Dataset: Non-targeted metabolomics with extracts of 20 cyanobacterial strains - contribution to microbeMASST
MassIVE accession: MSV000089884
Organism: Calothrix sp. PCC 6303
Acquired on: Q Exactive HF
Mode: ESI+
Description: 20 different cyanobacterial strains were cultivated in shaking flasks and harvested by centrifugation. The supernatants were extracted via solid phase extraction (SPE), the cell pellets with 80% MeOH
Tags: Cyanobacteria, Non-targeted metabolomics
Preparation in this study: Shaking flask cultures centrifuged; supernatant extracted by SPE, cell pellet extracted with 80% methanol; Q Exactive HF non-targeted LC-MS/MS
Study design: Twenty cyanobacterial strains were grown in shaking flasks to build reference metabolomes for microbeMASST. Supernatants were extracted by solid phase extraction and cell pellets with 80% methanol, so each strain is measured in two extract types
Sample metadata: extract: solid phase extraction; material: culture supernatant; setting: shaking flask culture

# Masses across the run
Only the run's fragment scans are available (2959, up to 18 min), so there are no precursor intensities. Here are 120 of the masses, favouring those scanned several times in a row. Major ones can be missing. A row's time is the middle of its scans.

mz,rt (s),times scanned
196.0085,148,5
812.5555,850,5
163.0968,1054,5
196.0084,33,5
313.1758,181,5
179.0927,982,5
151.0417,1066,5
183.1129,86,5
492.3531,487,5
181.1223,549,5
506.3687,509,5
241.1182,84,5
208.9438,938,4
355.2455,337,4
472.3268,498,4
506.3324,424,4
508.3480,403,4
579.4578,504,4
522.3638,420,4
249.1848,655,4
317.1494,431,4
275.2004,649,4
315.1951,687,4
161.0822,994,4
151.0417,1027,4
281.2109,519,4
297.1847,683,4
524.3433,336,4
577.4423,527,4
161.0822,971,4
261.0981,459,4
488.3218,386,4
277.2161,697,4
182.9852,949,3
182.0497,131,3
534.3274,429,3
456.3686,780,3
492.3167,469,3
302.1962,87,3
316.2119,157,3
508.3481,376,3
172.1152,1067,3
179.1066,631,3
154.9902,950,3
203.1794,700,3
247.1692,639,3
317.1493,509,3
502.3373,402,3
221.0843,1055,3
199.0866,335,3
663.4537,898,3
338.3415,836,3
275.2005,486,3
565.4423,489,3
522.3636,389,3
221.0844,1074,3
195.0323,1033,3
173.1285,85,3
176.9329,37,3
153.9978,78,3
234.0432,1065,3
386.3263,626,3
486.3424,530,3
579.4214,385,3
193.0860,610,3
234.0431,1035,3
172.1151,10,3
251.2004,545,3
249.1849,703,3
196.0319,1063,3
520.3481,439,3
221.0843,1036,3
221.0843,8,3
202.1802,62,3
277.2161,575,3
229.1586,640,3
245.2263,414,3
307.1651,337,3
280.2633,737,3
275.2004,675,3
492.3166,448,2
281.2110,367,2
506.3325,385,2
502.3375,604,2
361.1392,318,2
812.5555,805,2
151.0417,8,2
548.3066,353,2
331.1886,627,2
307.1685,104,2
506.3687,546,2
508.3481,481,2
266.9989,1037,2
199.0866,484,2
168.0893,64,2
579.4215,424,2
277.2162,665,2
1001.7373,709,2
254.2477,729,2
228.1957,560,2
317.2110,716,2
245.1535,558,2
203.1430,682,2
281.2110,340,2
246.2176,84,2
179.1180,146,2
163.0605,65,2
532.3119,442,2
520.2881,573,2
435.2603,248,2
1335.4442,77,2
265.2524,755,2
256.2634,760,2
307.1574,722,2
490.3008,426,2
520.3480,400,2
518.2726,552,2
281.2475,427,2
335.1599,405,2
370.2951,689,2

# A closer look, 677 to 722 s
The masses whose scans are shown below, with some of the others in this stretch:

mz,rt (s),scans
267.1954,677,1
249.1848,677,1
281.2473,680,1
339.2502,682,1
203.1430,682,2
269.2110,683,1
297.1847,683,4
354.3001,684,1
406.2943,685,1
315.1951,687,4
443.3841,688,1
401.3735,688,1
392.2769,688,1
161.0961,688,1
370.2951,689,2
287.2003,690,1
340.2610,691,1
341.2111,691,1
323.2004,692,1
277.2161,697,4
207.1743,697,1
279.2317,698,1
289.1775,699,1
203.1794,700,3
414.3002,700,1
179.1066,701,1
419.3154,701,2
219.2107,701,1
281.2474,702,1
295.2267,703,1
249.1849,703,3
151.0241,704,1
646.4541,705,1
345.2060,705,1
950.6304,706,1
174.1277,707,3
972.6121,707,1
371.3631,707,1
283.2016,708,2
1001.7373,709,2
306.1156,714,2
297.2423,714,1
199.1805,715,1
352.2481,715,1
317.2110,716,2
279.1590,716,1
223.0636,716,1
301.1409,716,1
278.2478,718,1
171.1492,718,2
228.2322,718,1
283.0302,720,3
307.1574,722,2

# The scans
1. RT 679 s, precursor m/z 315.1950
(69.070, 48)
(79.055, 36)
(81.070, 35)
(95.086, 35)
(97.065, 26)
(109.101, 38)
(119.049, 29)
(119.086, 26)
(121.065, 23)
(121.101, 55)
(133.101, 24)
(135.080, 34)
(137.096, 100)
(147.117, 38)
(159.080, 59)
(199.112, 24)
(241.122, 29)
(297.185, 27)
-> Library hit: 4-Oxoretinoic acid; C20H26O3; [M+H]+; CC(C=CC1=C(C)C(=O)CCC1(C)C)=CC=CC(C)=CC(=O)O.
Peak assignments: 69.070 C5H9+; 79.055 C6H7+; 81.070 C6H9+; 95.086 C7H11+; 97.065 C6H9O+; 109.101 C8H13+; 119.049 C8H7O+; 121.065 C8H9O+; 121.101 C9H13+; 133.101 C10H13+; 135.080 C9H11O+; 137.096 C9H13O+; 147.117 C11H15+; 159.080 C11H11O+; 199.112 C14H15O+; 241.122 C16H17O2+; 297.185 C20H25O2+

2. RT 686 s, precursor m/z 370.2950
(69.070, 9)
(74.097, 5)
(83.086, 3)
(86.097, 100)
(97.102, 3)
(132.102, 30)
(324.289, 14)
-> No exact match. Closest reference: 3-hydroxylauroyl leucine, CCCCCCCCCC(O)CC(=O)NC(CC(C)C)C(=O)O ([M+H-H2O]+ 312.2533), shifted by +58.0419 (+C3H6O). 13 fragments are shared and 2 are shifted. Ion formula C21H40NO4+.
Peak assignments: 69.070 C5H9+; 83.086 C6H11+; 86.097 C5H12N+; 97.102 C7H13+; 132.102 C6H14NO2+

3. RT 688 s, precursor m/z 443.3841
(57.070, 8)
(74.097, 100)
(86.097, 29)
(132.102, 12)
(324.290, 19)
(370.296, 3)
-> Tentative composition C25H51N2O4+.
Peak assignments: 57.070 C4H9+; 74.097 C4H12N+; 86.097 C5H12N+; 132.102 C6H14NO2+; 324.290 C20H38NO2+

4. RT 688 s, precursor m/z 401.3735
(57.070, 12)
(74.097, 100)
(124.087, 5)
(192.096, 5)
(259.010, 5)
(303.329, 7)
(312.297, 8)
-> Tentative composition C23H49N2O3+.
Peak assignments: 57.070 C4H9+; 74.097 C4H12N+

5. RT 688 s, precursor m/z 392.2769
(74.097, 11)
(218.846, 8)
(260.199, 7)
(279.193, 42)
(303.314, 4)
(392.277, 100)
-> Tentative composition C21H39NNaO4+.
Peak assignments: 74.097 C4H12N+; 260.199 C15H27NNaO+; 279.193 C15H28NaO3+; 392.277 C21H39NNaO4+ precursor

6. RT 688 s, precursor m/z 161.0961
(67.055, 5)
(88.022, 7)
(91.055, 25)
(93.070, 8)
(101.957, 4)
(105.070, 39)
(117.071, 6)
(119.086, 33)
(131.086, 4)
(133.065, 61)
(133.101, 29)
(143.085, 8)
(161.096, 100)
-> Ion formula C11H13O+; adduct and structure open.
Peak assignments: 67.055 C5H7+; 91.055 C7H7+; 93.070 C7H9+; 105.070 C8H9+; 117.071 C9H9+; 119.086 C9H11+; 131.086 C10H11+; 133.065 C9H9O+; 133.101 C10H13+; 143.085 C11H11+; 161.096 C11H13O+ precursor

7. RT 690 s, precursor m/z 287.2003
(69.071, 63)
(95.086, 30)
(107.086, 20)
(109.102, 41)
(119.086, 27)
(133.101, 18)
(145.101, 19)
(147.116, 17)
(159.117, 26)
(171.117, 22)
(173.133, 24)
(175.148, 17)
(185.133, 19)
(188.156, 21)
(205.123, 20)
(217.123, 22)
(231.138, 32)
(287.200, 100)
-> Ion formula C19H27O2+; adduct and structure open.
Peak assignments: 69.071 C5H9+; 95.086 C7H11+; 107.086 C8H11+; 109.102 C8H13+; 119.086 C9H11+; 133.101 C10H13+; 145.101 C11H13+; 159.117 C12H15+; 171.117 C13H15+; 173.133 C13H17+; 175.148 C13H19+; 185.133 C14H17+; 188.156 C14H20+•; 205.123 C13H17O2+; 217.123 C14H17O2+; 231.138 C15H19O2+; 287.200 C19H27O2+ precursor

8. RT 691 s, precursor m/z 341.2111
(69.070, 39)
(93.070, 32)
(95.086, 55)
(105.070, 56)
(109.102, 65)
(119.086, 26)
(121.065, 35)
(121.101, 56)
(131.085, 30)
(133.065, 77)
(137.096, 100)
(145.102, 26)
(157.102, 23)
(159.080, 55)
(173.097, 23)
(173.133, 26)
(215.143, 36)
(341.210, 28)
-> Ion formula C22H29O3+; adduct and structure open.
Peak assignments: 69.070 C5H9+; 93.070 C7H9+; 95.086 C7H11+; 105.070 C8H9+; 109.102 C8H13+; 119.086 C9H11+; 121.065 C8H9O+; 121.101 C9H13+; 131.085 C10H11+; 133.065 C9H9O+; 137.096 C9H13O+; 145.102 C11H13+; 157.102 C12H13+; 159.080 C11H11O+; 173.097 C12H13O+; 173.133 C13H17+; 215.143 C15H19O+; 341.210 C22H29O3+ precursor

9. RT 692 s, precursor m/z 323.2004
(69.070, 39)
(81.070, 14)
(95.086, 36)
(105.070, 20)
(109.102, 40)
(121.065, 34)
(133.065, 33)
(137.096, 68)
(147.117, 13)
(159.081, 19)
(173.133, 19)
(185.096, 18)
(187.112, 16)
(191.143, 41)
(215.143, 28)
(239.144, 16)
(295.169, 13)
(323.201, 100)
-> Ion formula C22H27O2+; adduct and structure open.
Peak assignments: 69.070 C5H9+; 81.070 C6H9+; 95.086 C7H11+; 105.070 C8H9+; 109.102 C8H13+; 121.065 C8H9O+; 133.065 C9H9O+; 137.096 C9H13O+; 147.117 C11H15+; 159.081 C11H11O+; 173.133 C13H17+; 185.096 C13H13O+; 187.112 C13H15O+; 191.143 C13H19O+; 215.143 C15H19O+; 239.144 C17H19O+; 323.201 C22H27O2+ precursor

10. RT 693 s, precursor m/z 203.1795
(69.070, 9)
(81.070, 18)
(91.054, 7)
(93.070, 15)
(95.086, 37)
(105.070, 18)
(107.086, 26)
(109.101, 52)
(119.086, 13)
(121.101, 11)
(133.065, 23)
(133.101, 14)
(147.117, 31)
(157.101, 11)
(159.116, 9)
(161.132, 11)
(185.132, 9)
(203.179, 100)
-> Ion formula C15H23+; adduct and structure open.
Peak assignments: 69.070 C5H9+; 81.070 C6H9+; 91.054 C7H7+; 93.070 C7H9+; 95.086 C7H11+; 105.070 C8H9+; 107.086 C8H11+; 109.101 C8H13+; 119.086 C9H11+; 121.101 C9H13+; 133.101 C10H13+; 147.117 C11H15+; 159.116 C12H15+; 161.132 C12H17+; 203.179 C15H23+ precursor

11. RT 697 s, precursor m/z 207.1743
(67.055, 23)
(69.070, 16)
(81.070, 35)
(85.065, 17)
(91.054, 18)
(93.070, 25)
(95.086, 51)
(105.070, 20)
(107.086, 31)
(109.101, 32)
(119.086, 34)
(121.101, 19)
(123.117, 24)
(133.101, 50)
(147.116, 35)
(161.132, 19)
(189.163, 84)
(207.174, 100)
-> Ion formula C14H23O+; adduct and structure open.
Peak assignments: 67.055 C5H7+; 69.070 C5H9+; 81.070 C6H9+; 85.065 C5H9O+; 91.054 C7H7+; 93.070 C7H9+; 95.086 C7H11+; 105.070 C8H9+; 107.086 C8H11+; 109.101 C8H13+; 119.086 C9H11+; 121.101 C9H13+; 123.117 C9H15+; 133.101 C10H13+; 147.116 C11H15+; 161.132 C12H17+; 189.163 C14H21+; 207.174 C14H23O+ precursor

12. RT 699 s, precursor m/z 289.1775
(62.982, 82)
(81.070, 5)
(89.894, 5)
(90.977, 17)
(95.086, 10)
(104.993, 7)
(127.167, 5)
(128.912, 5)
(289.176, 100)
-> Small ions: 95.086 C7H11+, 81.070 C6H9+. Formula: undetermined. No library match.

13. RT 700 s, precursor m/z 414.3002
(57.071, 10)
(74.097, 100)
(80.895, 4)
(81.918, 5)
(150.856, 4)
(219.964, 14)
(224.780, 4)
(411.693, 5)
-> Tentative composition C26H40NO3+.
Peak assignments: 57.071 C4H9+; 74.097 C4H12N+

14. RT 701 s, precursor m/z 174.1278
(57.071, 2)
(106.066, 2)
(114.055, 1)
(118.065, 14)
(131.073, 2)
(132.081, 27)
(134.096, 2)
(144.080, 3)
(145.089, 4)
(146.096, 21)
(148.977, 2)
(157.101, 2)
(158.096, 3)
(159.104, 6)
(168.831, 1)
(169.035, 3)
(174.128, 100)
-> [M+H]+ of C12H15N, probably 2,2,4-Trimethyl-1,2-dihydroquinoline, CC1=CC(C)(C)Nc2ccccc21. Likely class: Quinolines and derivatives.
Candidates for C12H15N [M+H]+, with the chance of each: 0.85 2,2,4-Trimethyl-1,2-dihydroquinoline, CC1=CC(C)(C)Nc2ccccc21; 0.15 other
Peak assignments: 57.071 C4H9+; 106.066 C7H8N+; 118.065 C8H8N+; 132.081 C9H10N+; 134.096 C9H12N+; 144.080 C10H10N+; 145.089 C10H11N+•; 146.096 C10H12N+; 157.101 C12H13+; 158.096 C11H12N+; 159.104 C11H13N+•; 174.128 C12H16N+ precursor

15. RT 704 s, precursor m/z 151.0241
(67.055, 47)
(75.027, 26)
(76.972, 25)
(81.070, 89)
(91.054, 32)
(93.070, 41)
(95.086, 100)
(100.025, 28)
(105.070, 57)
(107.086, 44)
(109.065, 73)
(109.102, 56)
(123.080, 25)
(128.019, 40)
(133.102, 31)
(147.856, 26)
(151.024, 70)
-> Formula: undetermined. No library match.

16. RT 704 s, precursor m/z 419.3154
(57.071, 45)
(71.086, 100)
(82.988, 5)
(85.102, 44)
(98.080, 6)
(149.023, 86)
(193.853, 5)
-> Small ions: 149.023 C8H5O3+, 85.102 C6H13+, 71.086 C5H11+. Formula: undetermined. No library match.

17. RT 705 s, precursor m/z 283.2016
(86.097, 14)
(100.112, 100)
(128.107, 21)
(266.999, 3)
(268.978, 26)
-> Tentative composition C15H27N2O3+. The call may need more than this one scan.
Peak assignments: 86.097 C5H12N+; 100.112 C6H14N+; 128.107 C7H14NO+

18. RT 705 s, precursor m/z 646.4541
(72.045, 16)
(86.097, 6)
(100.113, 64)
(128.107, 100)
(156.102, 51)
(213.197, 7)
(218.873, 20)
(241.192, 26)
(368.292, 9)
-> Small ions: 156.102 C8H14NO2+, 128.107 C7H14NO+, 100.113 C6H14N+, 86.097 C5H12N+, 72.045 C3H6NO+. Formula: undetermined. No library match.

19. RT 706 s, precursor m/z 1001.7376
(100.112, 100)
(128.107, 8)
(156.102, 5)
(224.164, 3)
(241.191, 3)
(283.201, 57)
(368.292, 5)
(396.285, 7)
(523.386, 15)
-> Small ions: 156.102 C8H14NO2+, 128.107 C7H14NO+, 100.112 C6H14N+. Formula: undetermined. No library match.

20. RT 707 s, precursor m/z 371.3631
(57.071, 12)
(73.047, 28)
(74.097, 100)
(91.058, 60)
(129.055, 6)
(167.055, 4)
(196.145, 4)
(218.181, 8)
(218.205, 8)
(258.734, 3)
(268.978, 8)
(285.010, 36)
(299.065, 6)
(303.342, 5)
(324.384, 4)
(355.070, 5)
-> Small ions: 129.055 C6H9O3+, 74.097 C4H12N+. Formula: undetermined. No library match.

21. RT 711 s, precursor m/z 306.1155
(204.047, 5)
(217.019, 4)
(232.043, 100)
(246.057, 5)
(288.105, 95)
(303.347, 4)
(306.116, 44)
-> Likely formula C16H19NO3S ([M+H]+, ion C16H20NO3S+).
Peak assignments: 232.043 C12H10NO2S+; 288.105 C16H18NO2S+; 306.116 C16H20NO3S+ precursor

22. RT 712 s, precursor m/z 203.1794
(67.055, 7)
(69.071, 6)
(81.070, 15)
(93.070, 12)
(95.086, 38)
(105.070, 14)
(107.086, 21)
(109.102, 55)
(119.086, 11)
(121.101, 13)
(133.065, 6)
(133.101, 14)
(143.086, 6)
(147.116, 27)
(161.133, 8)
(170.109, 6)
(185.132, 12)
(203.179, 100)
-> Ion formula C15H23+; adduct and structure open.
Peak assignments: 67.055 C5H7+; 69.071 C5H9+; 81.070 C6H9+; 93.070 C7H9+; 95.086 C7H11+; 105.070 C8H9+; 107.086 C8H11+; 109.102 C8H13+; 119.086 C9H11+; 121.101 C9H13+; 133.101 C10H13+; 147.116 C11H15+; 161.133 C12H17+; 203.179 C15H23+ precursor

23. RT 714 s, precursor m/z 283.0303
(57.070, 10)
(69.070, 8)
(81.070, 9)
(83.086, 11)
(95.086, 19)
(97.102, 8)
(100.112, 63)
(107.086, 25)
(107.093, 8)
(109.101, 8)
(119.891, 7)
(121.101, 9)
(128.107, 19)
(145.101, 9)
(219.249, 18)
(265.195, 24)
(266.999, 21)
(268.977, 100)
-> Reads as inorganic or metal-containing ion. A better scan would help confirm this.

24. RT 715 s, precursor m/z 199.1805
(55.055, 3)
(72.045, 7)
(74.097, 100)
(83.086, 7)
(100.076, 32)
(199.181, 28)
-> Likely formula C11H22N2O ([M+H]+, ion C11H23N2O+). Likely class: Organic carbonic acids and derivatives.
Candidates for C11H22N2O [M+H]+, with the chance of each: 0.20 3-cyclohexyl-1,1-diethylurea, CCN(CC)C(=O)NC1CCCCC1; 0.80 other
Peak assignments: 72.045 C3H6NO+; 74.097 C4H12N+; 83.086 C6H11+; 100.076 C5H10NO+; 199.181 C11H23N2O+ precursor

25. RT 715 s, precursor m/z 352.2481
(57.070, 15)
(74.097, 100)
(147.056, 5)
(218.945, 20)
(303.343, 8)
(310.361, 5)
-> Tentative composition C20H34NO4+.
Peak assignments: 57.070 C4H9+; 74.097 C4H12N+

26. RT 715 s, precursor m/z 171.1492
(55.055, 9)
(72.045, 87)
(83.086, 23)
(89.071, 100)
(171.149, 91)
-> Likely formula C9H18N2O ([M+H]+, ion C9H19N2O+).
Candidates for C9H18N2O [M+H]+, with the chance of each: 0.28 3-Cyclohexyl-1,1-dimethylurea, CN(C)C(=O)NC1CCCCC1; 0.72 other
Peak assignments: 55.055 C4H7+; 72.045 C3H6NO+; 83.086 C6H11+; 89.071 C3H9N2O+; 171.149 C9H19N2O+ precursor

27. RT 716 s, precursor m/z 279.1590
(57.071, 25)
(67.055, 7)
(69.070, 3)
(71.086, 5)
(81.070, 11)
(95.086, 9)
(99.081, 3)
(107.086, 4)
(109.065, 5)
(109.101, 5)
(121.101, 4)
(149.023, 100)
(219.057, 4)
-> Tentatively Dibutyl phthalate, CCCCOC(=O)c1ccccc1C(=O)OCCCC or a related isomer (C16H22O4, [M+H]+). Likely class: Benzene and substituted derivatives.
Peak assignments: 57.071 C4H9+; 67.055 C5H7+; 71.086 C5H11+; 81.070 C6H9+; 95.086 C7H11+; 109.065 C7H9O+; 109.101 C8H13+; 149.023 C8H5O3+

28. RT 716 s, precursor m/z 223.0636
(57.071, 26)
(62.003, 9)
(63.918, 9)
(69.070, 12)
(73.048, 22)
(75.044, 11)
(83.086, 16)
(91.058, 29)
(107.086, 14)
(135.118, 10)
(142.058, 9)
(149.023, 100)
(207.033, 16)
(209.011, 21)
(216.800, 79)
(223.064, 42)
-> Small ions: 107.086 C8H11+, 83.086 C6H11+, 75.044 C3H7O2+, 69.070 C5H9+. Formula: undetermined. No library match.

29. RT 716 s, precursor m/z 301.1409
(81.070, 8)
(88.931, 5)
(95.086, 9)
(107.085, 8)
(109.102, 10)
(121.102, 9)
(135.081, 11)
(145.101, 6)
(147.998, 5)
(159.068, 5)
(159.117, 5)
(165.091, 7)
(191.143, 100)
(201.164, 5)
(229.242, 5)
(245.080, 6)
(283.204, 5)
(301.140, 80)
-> Comes out with scan 27, and together they fit one molecule, C16H22O4, as [M+H]+ there and [M+Na]+ here. Without that clue: Small ions: 159.117 C12H15+, 145.101 C11H13+, 135.081 C9H11O+, 121.102 C9H13+, 109.102 C8H13+, 107.085 C8H11+, 95.086 C7H11+, 81.070 C6H9+. Tentative formulas, best first: C16H22NaO4+, score 0.17. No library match.

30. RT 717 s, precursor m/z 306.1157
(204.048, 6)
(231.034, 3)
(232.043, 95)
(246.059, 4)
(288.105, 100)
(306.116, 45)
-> Likely formula C16H19NO3S ([M+H]+, ion C16H20NO3S+).
Peak assignments: 204.048 C11H10NOS+; 232.043 C12H10NO2S+; 246.059 C13H12NO2S+; 288.105 C16H18NO2S+; 306.116 C16H20NO3S+ precursor

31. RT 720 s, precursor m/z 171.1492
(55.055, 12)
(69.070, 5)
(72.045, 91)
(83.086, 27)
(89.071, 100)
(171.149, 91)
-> Likely formula C9H18N2O ([M+H]+, ion C9H19N2O+).
Candidates for C9H18N2O [M+H]+, with the chance of each: 0.28 3-Cyclohexyl-1,1-dimethylurea, CN(C)C(=O)NC1CCCCC1; 0.72 other
Peak assignments: 55.055 C4H7+; 69.070 C5H9+; 72.045 C3H6NO+; 83.086 C6H11+; 89.071 C3H9N2O+; 171.149 C9H19N2O+ precursor

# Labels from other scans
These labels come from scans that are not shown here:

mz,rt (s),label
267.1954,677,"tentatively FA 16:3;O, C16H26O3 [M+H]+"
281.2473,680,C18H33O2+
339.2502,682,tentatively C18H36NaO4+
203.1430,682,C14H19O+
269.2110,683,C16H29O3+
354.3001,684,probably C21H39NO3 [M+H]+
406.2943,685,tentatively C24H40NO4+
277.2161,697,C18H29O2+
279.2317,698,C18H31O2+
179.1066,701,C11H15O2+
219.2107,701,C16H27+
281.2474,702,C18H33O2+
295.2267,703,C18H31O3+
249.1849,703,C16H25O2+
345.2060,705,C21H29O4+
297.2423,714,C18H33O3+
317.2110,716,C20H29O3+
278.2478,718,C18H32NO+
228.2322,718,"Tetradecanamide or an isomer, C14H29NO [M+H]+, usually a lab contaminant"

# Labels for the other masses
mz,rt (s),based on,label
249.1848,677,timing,probably [M+H-H2O]+ of the molecule that gives 267.1954 (tentatively FA 16:3;O)
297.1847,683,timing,probably [M+H-H2O]+ of the molecule that gives 315.1951 (putatively 4-Oxoretinoic acid)
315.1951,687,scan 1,"putatively 4-Oxoretinoic acid, C20H26O3 [M+H]+"
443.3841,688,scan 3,tentatively C25H51N2O4+
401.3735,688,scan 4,tentatively C23H49N2O3+
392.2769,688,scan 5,tentatively C21H39NNaO4+
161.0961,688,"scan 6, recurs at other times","C11H13O+ (perhaps background, or a peak's tail)"
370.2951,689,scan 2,C21H40NO4+
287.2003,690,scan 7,C19H27O2+
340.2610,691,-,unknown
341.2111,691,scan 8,C22H29O3+
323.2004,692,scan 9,C22H27O2+
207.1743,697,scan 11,C14H23O+
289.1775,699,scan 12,unknown
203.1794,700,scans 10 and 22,C15H23+
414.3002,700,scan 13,tentatively C26H40NO3+
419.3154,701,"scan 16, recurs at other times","unknown (perhaps background, or a peak's tail)"
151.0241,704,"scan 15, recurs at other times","unknown (perhaps background, or a peak's tail)"
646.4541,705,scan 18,unknown
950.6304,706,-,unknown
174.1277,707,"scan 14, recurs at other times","likely 2,2,4-Trimethyl-1,2-dihydroquinoline, C12H15N [M+H]+, usually a lab contaminant (perhaps background, or a peak's tail)"
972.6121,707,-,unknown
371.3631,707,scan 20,unknown
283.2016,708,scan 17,tentatively C15H27N2O3+
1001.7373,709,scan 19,unknown
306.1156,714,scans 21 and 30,probably C16H19NO3S [M+H]+
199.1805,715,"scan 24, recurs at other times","probably C11H22N2O [M+H]+ (perhaps background, or a peak's tail)"
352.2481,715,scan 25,tentatively C20H34NO4+
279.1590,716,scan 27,"tentatively Dibutyl phthalate or an isomer, C16H22O4 [M+H]+, usually a lab contaminant"
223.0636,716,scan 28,unknown
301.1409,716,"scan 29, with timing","probably [M+Na]+ of the molecule that gives 279.1590 (tentatively Dibutyl phthalate or an isomer), usually a lab contaminant"
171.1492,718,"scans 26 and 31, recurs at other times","probably C9H18N2O [M+H]+ (perhaps background, or a peak's tail)"
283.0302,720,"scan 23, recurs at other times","probably an inorganic or metal-containing ion (perhaps background, or a peak's tail)"
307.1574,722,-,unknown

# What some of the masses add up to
- At 677 s, 2 masses probably come from one molecule, tentatively FA 16:3;O (C16H26O3): 267.1954 [M+H]+ and 249.1848 [M+H-H2O]+.
- At 687 s, 2 masses probably come from one molecule, putatively 4-Oxoretinoic acid (C20H26O3): 315.1951 [M+H]+ and 297.1847 [M+H-H2O]+.
- At 716 s, 2 masses probably come from one molecule, tentatively Dibutyl phthalate or an isomer (C16H22O4), usually a lab contaminant: 279.1590 [M+H]+ and 301.1409 [M+Na]+.